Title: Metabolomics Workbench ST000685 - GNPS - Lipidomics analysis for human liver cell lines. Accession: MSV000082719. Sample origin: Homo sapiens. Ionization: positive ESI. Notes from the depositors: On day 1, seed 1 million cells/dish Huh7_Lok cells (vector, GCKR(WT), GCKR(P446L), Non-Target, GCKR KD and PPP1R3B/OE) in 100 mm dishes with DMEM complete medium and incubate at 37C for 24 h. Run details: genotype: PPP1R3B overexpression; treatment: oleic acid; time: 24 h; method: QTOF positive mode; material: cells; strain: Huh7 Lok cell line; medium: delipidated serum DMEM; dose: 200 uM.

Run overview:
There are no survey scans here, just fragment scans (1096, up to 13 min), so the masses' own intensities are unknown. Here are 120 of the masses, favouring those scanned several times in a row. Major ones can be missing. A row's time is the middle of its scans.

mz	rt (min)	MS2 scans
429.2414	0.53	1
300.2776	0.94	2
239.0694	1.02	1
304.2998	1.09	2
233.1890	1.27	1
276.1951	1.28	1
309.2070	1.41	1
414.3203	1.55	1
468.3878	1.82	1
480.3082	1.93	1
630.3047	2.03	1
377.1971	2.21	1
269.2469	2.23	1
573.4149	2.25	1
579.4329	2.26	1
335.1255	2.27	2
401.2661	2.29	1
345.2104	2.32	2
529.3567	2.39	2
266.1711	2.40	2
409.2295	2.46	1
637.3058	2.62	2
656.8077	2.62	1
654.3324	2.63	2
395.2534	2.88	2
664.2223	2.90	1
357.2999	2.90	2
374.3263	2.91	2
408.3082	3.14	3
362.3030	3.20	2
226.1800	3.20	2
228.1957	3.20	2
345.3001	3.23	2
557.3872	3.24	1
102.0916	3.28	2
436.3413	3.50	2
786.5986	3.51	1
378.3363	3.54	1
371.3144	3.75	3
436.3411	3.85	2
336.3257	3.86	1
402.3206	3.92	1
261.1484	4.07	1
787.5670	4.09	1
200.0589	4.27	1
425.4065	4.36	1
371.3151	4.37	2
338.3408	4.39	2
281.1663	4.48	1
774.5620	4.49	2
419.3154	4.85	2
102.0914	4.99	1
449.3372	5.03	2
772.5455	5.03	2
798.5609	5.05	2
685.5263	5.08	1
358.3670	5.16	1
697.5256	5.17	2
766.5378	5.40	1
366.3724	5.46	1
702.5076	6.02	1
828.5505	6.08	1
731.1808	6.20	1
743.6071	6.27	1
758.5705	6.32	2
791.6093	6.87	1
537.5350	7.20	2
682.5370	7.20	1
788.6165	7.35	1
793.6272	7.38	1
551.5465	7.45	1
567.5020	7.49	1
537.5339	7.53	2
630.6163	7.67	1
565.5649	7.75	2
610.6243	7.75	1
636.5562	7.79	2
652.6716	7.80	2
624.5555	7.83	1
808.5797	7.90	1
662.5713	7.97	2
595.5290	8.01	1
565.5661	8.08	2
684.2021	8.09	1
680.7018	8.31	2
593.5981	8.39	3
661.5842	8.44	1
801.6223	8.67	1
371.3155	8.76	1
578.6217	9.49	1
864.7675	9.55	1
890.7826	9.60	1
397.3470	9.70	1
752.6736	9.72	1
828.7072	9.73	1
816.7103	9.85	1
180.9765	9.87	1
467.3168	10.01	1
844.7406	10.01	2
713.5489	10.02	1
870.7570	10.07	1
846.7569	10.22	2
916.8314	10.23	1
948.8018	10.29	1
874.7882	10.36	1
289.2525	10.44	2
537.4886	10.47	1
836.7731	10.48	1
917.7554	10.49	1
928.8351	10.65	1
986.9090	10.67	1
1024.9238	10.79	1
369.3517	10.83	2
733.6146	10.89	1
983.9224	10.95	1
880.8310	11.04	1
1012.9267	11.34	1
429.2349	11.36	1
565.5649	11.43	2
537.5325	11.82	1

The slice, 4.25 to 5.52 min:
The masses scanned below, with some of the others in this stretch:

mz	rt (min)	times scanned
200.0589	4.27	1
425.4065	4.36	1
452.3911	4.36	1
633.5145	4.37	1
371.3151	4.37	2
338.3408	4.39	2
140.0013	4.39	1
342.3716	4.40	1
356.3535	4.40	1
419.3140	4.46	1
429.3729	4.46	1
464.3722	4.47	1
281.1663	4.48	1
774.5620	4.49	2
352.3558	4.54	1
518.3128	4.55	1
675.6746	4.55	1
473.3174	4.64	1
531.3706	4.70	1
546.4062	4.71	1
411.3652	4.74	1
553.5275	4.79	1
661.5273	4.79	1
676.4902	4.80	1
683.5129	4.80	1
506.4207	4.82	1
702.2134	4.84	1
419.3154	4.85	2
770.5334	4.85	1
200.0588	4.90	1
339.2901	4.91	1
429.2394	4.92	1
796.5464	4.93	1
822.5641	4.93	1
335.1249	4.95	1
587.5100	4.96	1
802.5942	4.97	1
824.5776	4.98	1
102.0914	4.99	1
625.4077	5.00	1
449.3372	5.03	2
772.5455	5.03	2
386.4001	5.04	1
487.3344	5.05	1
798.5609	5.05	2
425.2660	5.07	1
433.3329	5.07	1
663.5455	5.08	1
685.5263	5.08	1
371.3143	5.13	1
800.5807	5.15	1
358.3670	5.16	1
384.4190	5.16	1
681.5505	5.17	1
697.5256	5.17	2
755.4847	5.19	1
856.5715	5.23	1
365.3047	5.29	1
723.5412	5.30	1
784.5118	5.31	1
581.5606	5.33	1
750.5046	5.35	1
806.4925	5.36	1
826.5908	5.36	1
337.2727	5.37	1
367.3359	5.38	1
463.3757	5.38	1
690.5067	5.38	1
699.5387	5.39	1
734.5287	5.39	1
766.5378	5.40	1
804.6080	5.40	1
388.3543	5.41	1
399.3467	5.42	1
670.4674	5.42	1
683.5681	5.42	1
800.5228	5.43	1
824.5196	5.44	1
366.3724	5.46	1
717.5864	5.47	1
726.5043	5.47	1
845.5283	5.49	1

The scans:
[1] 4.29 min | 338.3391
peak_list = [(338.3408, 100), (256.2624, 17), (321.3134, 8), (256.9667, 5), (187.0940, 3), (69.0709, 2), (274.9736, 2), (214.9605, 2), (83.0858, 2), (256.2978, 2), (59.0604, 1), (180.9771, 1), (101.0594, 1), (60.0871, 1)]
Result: Ion formula probably C22H44NO+. This scan alone may not settle the call. Estimated probability 0.74.
Peak assignments: m/z 69.0709 C5H9+; m/z 83.0858 C6H11+; m/z 256.2624 C16H34NO+ (loss of C6H10); m/z 256.2978 C17H38N+ (loss of C5H6O); m/z 321.3134 C22H41O+ (loss of NH3); m/z 338.3408 precursor

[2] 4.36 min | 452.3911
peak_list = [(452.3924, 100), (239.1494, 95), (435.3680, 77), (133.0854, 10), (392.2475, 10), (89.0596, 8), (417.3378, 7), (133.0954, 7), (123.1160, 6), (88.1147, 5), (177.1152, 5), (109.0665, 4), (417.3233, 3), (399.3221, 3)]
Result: Tentatively CCCCCCCCCCCCCCOCCOCCOCCOCCOCCO or a related isomer (C24H50O6, [M+NH4]+). Estimated probability 0.51. Class: Organooxygen compounds.
Peak assignments: m/z 123.1160 C9H15+; m/z 239.1494 C10H23O6+; m/z 435.3680 C24H51O6+ (loss of NH3); m/z 452.3924 precursor
Candidates for C24H50O6 [M+NH4]+, with the chance of each: CCCCCCCCCCCCCCOCCOCCOCCOCCOCCO: 0.43; CCCCCCCCCCCCC(C)OCCOCCOCCOCCOCCO (in silico): 0.05; other: 0.52

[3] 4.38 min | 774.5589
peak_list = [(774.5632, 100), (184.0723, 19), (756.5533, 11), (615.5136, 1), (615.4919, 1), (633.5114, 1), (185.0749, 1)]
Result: Likely the lipid PC 34:2;O (C42H80NO9P, [M+H]+). Estimated probability 0.73.
Peak assignments: m/z 184.0723 C5H15NO4P+; m/z 756.5533 C42H79NO8P+ (loss of H2O); m/z 774.5632 precursor

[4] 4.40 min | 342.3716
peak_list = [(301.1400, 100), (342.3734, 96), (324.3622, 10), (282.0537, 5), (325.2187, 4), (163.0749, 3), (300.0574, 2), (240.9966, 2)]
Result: Ion formula probably C22H48NO+.

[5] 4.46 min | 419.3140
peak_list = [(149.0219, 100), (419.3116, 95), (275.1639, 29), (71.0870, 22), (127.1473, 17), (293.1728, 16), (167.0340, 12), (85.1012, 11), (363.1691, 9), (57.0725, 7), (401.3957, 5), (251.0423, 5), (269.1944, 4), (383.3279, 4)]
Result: [M+H]+ of C26H42O4; probably Diisononyl phthalate, CC(C)CCCCCCOC(=O)c1ccccc1C(=O)OCCCCCCC(C)C or a near isomer. Estimated probability 0.75. Class: Benzene and substituted derivatives.
Peak assignments: m/z 85.1012 C6H13+; m/z 127.1473 C9H19+; m/z 149.0219 C8H5O3+; m/z 167.0340 C8H7O4+; m/z 275.1639 C17H23O3+ (loss of C9H20O); m/z 293.1728 C17H25O4+ (loss of C9H18); m/z 419.3116 precursor

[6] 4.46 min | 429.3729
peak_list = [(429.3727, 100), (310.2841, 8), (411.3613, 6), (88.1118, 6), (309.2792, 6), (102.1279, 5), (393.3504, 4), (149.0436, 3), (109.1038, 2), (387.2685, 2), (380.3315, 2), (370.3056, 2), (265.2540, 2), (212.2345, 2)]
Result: Composition C29H49O2+; not identified further. Estimated probability 0.92.
Peak assignments: m/z 265.2540 C18H33O+ (loss of C11H16O); m/z 309.2792 C20H37O2+ (loss of C9H12); m/z 393.3504 C29H45+ (loss of 2 H2O); m/z 411.3613 C29H47O+ (loss of H2O); m/z 429.3727 precursor

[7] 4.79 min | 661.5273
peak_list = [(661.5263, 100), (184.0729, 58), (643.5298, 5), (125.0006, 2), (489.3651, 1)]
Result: Level 3: SM 31:1;O2 | C36H73N2O6P | [M+H]+.
Peak assignments: m/z 184.0729 C5H15NO4P+; m/z 661.5263 precursor

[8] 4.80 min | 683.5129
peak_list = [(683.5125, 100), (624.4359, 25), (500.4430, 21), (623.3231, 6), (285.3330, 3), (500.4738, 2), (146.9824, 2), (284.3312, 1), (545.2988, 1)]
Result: Appears at about the same time as scan 7, and together they fit one molecule, C36H73N2O6P, as [M+H]+ there and [M+Na]+ here. Likely the lipid SM 31:1;O2 (C36H73N2O6P, [M+Na]+). Estimated probability 0.77.
Peak assignments: m/z 146.9824 C2H5NaO4P+; m/z 284.3312 C19H42N+; m/z 624.4359 C33H64NNaO6P+ (loss of C3H9N); m/z 683.5125 precursor

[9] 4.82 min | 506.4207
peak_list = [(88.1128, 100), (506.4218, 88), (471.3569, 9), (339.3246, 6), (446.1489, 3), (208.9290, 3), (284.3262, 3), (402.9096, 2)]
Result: Tentative formulas, best first: C31H56NO4+ 0.56. Under C31H56NO4+: fragment formulas: 339.3246 C22H43O2+, 88.1128 C5H14N+.

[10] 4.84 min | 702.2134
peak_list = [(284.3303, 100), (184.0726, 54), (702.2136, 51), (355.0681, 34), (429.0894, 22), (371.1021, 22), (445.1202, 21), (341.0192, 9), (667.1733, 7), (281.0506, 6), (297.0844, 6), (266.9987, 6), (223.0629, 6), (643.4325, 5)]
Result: Reads as siloxane background ion. This scan alone may not settle the call. Estimated probability 0.93.

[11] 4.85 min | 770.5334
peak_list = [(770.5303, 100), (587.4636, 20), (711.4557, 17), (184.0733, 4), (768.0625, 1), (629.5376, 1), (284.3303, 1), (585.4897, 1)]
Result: A weak lead: PC 32:1;O, C40H78NO9P, [M+Na]+. This ion alone may not settle the call. Estimated probability 0.60.
Peak assignments: m/z 711.4557 C37H69NaO9P+ (loss of C3H9N); m/z 770.5303 precursor

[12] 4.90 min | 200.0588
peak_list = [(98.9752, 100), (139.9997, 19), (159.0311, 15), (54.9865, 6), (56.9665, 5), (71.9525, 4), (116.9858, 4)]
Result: Reads as calcium adduct ion (CaC7H14NO3+). Estimated probability 0.58.

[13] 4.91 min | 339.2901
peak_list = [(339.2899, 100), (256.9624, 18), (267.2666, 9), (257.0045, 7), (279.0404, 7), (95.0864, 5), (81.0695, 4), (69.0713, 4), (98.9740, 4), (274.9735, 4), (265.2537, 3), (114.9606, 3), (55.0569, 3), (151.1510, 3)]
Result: Ion formula probably C21H39O3+.

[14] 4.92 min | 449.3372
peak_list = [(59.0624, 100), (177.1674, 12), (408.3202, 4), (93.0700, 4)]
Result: Ion formula probably C29H46NaO2+. This ion alone may not settle the call.

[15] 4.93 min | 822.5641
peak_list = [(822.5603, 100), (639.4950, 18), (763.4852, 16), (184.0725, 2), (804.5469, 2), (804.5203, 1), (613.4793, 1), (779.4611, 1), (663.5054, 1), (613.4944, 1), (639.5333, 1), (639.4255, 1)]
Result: Likely formula C44H82NO9P ([M+Na]+, ion C44H82NNaO9P+). Estimated probability 0.86.
Peak assignments: m/z 763.4852 C41H73NaO9P+ (loss of C3H9N); m/z 804.5469 C44H80NNaO8P+ (loss of H2O); m/z 822.5603 precursor

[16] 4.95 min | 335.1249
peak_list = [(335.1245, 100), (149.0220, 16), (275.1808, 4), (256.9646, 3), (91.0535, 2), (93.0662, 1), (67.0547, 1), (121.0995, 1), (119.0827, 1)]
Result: Likely formula C19H20O4 ([M+Na]+, ion C19H20NaO4+). Estimated probability 0.70.
Peak assignments: m/z 67.0547 C5H7+; m/z 91.0535 C7H7+; m/z 149.0220 C8H5O3+ (loss of C11H15NaO); m/z 335.1245 precursor

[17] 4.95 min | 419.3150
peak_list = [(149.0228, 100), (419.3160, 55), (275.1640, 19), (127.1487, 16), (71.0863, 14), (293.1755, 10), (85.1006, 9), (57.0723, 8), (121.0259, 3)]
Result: [M+H]+ of C26H42O4; probably Diisononyl phthalate, CC(C)CCCCCCOC(=O)c1ccccc1C(=O)OCCCCCCC(C)C or a near isomer. Estimated probability 0.76.
Peak assignments: m/z 71.0863 C5H11+; m/z 85.1006 C6H13+; m/z 127.1487 C9H19+; m/z 149.0228 C8H5O3+; m/z 275.1640 C17H23O3+ (loss of C9H20O); m/z 293.1755 C17H25O4+ (loss of C9H18); m/z 419.3160 precursor

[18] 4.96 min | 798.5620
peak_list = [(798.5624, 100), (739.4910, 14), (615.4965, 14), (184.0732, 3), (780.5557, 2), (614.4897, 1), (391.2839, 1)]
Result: Likely the lipid PC 34:1;O (C42H82NO9P, [M+Na]+). Estimated probability 0.82.
Peak assignments: m/z 739.4910 C39H73NaO9P+ (loss of C3H9N); m/z 798.5624 precursor

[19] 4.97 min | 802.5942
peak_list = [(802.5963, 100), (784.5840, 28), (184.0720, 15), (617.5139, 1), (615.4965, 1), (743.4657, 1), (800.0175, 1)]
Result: Ion formula probably C44H85NO9P+. Estimated probability 0.63.
Peak assignments: m/z 184.0720 C5H15NO4P+; m/z 617.5139 C39H69O5+; m/z 784.5840 C44H83NO8P+ (loss of H2O); m/z 802.5963 precursor

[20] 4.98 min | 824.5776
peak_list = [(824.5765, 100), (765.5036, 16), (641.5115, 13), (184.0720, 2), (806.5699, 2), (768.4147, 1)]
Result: A weak lead: PC 38:5;O, C46H82NO9P, [M+H]+. Estimated probability 0.57.
Peak assignments: m/z 184.0720 C5H15NO4P+; m/z 765.5036 C43H74O9P+ (loss of C3H9N); m/z 806.5699 C46H81NO8P+ (loss of H2O); m/z 824.5765 precursor

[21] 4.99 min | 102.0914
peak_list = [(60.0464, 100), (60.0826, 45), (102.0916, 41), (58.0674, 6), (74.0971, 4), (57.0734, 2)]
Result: Ion formula probably C5H12NO+.

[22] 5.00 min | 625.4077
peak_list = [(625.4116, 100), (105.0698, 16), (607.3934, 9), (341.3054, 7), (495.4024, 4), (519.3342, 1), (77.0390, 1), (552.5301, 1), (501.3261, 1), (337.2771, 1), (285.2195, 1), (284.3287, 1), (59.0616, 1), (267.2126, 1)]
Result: Tentative formulas, best first: C33H57N2O9+ 0.32. Mass differences fit H2O to 607.3934. Fragments with one fitting formula: 105.0698 C8H9+, 77.0390 C6H5+.

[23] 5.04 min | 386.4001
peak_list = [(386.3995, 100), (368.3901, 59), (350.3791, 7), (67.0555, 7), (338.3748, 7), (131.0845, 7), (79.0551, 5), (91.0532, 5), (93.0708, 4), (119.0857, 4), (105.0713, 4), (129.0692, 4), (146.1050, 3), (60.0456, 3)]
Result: Likely formula C24H51NO2 ([M+H]+, ion C24H52NO2+). Estimated probability 0.74.
Peak assignments: m/z 79.0551 C6H7+; m/z 93.0708 C7H9+; m/z 350.3791 C24H48N+ (loss of 2 H2O); m/z 368.3901 C24H50NO+ (loss of H2O); m/z 386.3995 precursor

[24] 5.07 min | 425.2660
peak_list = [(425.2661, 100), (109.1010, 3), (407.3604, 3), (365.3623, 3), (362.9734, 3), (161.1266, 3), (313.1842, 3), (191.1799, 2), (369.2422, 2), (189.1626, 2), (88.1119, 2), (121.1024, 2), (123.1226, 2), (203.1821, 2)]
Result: Fragments with one fitting formula: 109.1010 C8H13+, 88.1119 C5H14N+.

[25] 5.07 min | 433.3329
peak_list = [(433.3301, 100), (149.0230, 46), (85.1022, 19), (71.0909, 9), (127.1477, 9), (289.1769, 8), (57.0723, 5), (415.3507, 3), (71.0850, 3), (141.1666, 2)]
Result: Likely formula C27H44O4 ([M+H]+, ion C27H45O4+). Estimated probability 0.95.
Peak assignments: m/z 71.0850 C5H11+; m/z 85.1022 C6H13+; m/z 127.1477 C9H19+; m/z 149.0230 C8H5O3+; m/z 433.3301 precursor

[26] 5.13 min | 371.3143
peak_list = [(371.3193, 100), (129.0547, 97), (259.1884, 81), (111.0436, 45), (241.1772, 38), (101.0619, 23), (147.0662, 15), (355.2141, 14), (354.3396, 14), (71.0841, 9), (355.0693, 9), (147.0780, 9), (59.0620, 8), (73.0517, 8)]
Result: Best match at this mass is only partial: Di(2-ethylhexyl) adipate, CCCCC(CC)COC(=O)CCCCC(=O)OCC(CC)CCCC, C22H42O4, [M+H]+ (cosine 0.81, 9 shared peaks). Tentative formulas, best first: C22H43O4+ 0.47.

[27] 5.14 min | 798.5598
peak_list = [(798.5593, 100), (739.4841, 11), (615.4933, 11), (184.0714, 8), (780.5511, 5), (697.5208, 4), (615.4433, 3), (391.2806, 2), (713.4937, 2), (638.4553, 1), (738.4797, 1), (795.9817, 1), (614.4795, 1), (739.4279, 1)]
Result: Likely the lipid PC 34:1;O (C42H82NO9P, [M+Na]+). Estimated probability 0.77.
Peak assignments: m/z 739.4841 C39H73NaO9P+ (loss of C3H9N); m/z 780.5511 C42H80NNaO8P+ (loss of H2O); m/z 798.5593 precursor

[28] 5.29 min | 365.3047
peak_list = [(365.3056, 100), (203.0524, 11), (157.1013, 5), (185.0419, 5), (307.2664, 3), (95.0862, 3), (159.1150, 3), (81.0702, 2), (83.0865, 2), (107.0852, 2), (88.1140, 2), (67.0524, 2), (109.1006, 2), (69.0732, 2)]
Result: Composition C23H41O3+; not identified further.

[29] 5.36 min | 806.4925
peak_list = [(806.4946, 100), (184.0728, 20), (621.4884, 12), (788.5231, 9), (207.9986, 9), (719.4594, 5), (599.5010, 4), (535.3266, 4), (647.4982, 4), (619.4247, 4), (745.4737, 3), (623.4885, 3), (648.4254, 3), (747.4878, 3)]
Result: Ion formula probably C42H74NNaO10P+. This ion alone may not settle the call. Estimated probability 0.81.
Peak assignments: m/z 619.4247 C40H60O3P+; m/z 745.4737 C41H71NaO8P+ (loss of CH3NO2); m/z 806.4946 precursor

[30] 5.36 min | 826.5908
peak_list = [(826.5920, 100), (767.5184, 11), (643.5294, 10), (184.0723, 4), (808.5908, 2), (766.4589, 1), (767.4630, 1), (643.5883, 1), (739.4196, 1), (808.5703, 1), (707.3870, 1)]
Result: A weak lead: PC 38:4;O, C46H84NO9P, [M+H]+. This scan alone may not settle the call. Estimated probability 0.69.
Peak assignments: m/z 184.0723 C5H15NO4P+; m/z 643.5294 C41H71O5+ (loss of C5H14NO4P); m/z 767.5184 C43H76O9P+ (loss of C3H9N); m/z 826.5920 precursor

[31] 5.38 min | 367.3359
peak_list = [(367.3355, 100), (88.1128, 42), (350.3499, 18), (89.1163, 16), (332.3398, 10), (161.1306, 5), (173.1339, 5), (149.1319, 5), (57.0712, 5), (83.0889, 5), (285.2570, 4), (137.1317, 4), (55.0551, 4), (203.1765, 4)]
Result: Fragments with one fitting formula: 149.1319 C11H17+, 137.1317 C10H17+, 88.1128 C5H14N+, 55.0551 C4H7+.

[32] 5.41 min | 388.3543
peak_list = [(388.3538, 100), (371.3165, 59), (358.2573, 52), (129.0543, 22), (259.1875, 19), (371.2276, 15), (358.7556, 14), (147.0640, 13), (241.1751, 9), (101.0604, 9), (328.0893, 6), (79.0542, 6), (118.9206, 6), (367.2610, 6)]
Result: Composition C24H47NNaO+; not identified further. This ion alone may not settle the call.

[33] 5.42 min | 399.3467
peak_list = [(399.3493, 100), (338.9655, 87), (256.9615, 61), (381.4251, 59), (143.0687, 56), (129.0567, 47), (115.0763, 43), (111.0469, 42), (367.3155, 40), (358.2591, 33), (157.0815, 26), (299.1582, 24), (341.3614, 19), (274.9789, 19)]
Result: Fragments with one fitting formula: 115.0763 C6H11O2+.

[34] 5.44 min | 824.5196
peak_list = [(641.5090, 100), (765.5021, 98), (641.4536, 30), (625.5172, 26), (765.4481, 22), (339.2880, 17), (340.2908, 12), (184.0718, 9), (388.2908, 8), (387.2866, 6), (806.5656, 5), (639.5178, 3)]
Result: A weak lead: PC 38:8, C46H76NO8P, [M+Na]+. This ion alone may not settle the call. Estimated probability 0.65.
Peak assignments: m/z 765.4481 C43H67NaO8P+ (loss of C3H9N)

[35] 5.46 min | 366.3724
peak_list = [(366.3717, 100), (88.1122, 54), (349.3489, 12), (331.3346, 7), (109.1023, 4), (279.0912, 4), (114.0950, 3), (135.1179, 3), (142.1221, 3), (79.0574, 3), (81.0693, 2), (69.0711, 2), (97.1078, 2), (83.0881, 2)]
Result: Likely formula C24H47NO ([M+H]+, ion C24H48NO+). This scan alone may not settle the call. Estimated probability 0.83.
Peak assignments: m/z 81.0693 C6H9+; m/z 88.1122 C5H14N+; m/z 142.1221 C8H16NO+; m/z 331.3346 C24H43+ (loss of H2O + NH3); m/z 366.3717 precursor

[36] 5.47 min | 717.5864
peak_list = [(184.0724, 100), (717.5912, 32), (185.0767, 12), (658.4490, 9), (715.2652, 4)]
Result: Likely the lipid SM 35:1;O2 (C40H81N2O6P, [M+H]+). Estimated probability 0.82.
Peak assignments: m/z 184.0724 C5H15NO4P+; m/z 717.5912 precursor

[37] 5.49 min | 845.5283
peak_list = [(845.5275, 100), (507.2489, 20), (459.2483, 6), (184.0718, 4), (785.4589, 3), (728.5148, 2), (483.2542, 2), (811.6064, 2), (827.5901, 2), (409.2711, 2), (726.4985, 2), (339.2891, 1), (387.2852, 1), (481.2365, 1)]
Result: Ion formula probably C46H79NaO10P+.
Peak assignments: m/z 339.2891 C21H39O3+; m/z 387.2852 C23H40NaO3+; m/z 845.5275 precursor

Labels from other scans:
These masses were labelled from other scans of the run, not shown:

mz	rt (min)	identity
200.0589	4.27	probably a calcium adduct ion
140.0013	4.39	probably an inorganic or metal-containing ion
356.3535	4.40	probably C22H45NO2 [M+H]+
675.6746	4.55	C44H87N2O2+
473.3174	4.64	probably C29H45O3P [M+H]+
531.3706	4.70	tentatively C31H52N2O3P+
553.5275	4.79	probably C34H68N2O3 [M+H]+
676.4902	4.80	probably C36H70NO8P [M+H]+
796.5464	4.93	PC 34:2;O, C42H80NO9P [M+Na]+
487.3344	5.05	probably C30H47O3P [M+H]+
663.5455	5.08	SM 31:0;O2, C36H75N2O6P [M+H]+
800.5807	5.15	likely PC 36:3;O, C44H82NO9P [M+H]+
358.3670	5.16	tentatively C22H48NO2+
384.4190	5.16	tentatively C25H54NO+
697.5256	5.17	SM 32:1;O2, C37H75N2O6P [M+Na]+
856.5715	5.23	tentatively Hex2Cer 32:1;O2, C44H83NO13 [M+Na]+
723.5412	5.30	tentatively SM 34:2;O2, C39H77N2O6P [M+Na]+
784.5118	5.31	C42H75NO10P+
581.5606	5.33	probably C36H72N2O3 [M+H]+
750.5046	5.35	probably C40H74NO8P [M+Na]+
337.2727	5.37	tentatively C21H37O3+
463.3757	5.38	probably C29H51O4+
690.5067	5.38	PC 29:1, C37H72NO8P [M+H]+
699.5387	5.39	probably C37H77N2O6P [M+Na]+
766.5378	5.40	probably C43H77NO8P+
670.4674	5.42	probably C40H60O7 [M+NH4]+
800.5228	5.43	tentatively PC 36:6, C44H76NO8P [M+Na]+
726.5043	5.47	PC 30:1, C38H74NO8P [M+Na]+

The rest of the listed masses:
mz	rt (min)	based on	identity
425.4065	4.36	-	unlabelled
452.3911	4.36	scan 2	tentatively CCCCCCCCCCCCCCOCCOCCOCCOCCOCCO or an isomer, C24H50O6 [M+NH4]+, usually a lab contaminant
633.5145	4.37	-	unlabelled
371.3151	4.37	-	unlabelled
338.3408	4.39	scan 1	tentatively C22H44NO+
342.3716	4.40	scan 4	tentatively C22H48NO+
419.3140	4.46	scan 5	likely Diisononyl phthalate or an isomer, C26H42O4 [M+H]+, usually a lab contaminant
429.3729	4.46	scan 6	C29H49O2+
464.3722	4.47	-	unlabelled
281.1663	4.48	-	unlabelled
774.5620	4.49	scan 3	likely PC 34:2;O, C42H80NO9P [M+H]+
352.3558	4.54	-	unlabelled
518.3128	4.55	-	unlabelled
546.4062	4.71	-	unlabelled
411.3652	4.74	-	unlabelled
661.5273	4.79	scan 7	SM 31:1;O2, C36H73N2O6P [M+H]+
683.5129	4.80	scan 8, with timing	probably [M+Na]+ of the molecule that gives 661.5273 (SM 31:1;O2)
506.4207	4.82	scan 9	unlabelled
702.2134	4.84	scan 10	probably a siloxane background ion
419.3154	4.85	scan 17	likely Diisononyl phthalate or an isomer, C26H42O4 [M+H]+, usually a lab contaminant
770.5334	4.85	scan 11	tentatively PC 32:1;O, C40H78NO9P [M+Na]+
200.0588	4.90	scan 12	probably a calcium adduct ion
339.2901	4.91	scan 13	tentatively C21H39O3+
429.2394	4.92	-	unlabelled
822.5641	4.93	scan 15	probably C44H82NO9P [M+Na]+
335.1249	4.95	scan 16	probably C19H20O4 [M+Na]+
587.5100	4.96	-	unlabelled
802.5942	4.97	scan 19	tentatively C44H85NO9P+
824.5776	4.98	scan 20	tentatively PC 38:5;O, C46H82NO9P [M+H]+
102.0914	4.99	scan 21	tentatively C5H12NO+
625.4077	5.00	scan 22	unlabelled
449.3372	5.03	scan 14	tentatively C29H46NaO2+
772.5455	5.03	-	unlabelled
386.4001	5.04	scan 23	probably C24H51NO2 [M+H]+
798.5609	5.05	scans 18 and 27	likely PC 34:1;O, C42H82NO9P [M+Na]+
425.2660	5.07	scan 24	unlabelled
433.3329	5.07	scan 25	probably C27H44O4 [M+H]+
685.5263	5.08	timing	probably [M+Na]+ of the molecule that gives 663.5455 (SM 31:0;O2)
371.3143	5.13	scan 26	unlabelled
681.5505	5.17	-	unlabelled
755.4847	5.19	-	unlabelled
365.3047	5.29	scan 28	probably C23H41O3+
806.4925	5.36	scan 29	tentatively C42H74NNaO10P+
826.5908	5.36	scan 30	tentatively PC 38:4;O, C46H84NO9P [M+H]+
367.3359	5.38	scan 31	unlabelled
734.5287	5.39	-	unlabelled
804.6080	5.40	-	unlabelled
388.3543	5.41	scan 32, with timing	probably [M+Na]+ of the molecule that gives 366.3724 (C24H47NO)
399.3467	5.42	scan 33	unlabelled
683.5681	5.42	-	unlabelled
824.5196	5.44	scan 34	tentatively PC 38:8, C46H76NO8P [M+Na]+
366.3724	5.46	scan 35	probably C24H47NO [M+H]+
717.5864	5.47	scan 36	likely SM 35:1;O2, C40H81N2O6P [M+H]+
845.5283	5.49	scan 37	tentatively C46H79NaO10P+

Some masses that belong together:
- At 4.79 min, 2 masses probably come from one molecule, SM 31:1;O2 (C36H73N2O6P): 661.5273 [M+H]+ and 683.5129 [M+Na]+.
- At 5.08 min, 2 masses probably come from one molecule, SM 31:0;O2 (C36H75N2O6P): 663.5455 [M+H]+ and 685.5263 [M+Na]+.
- At 5.46 min, 2 masses probably come from one molecule, C24H47NO: 366.3724 [M+H]+ and 388.3543 [M+Na]+.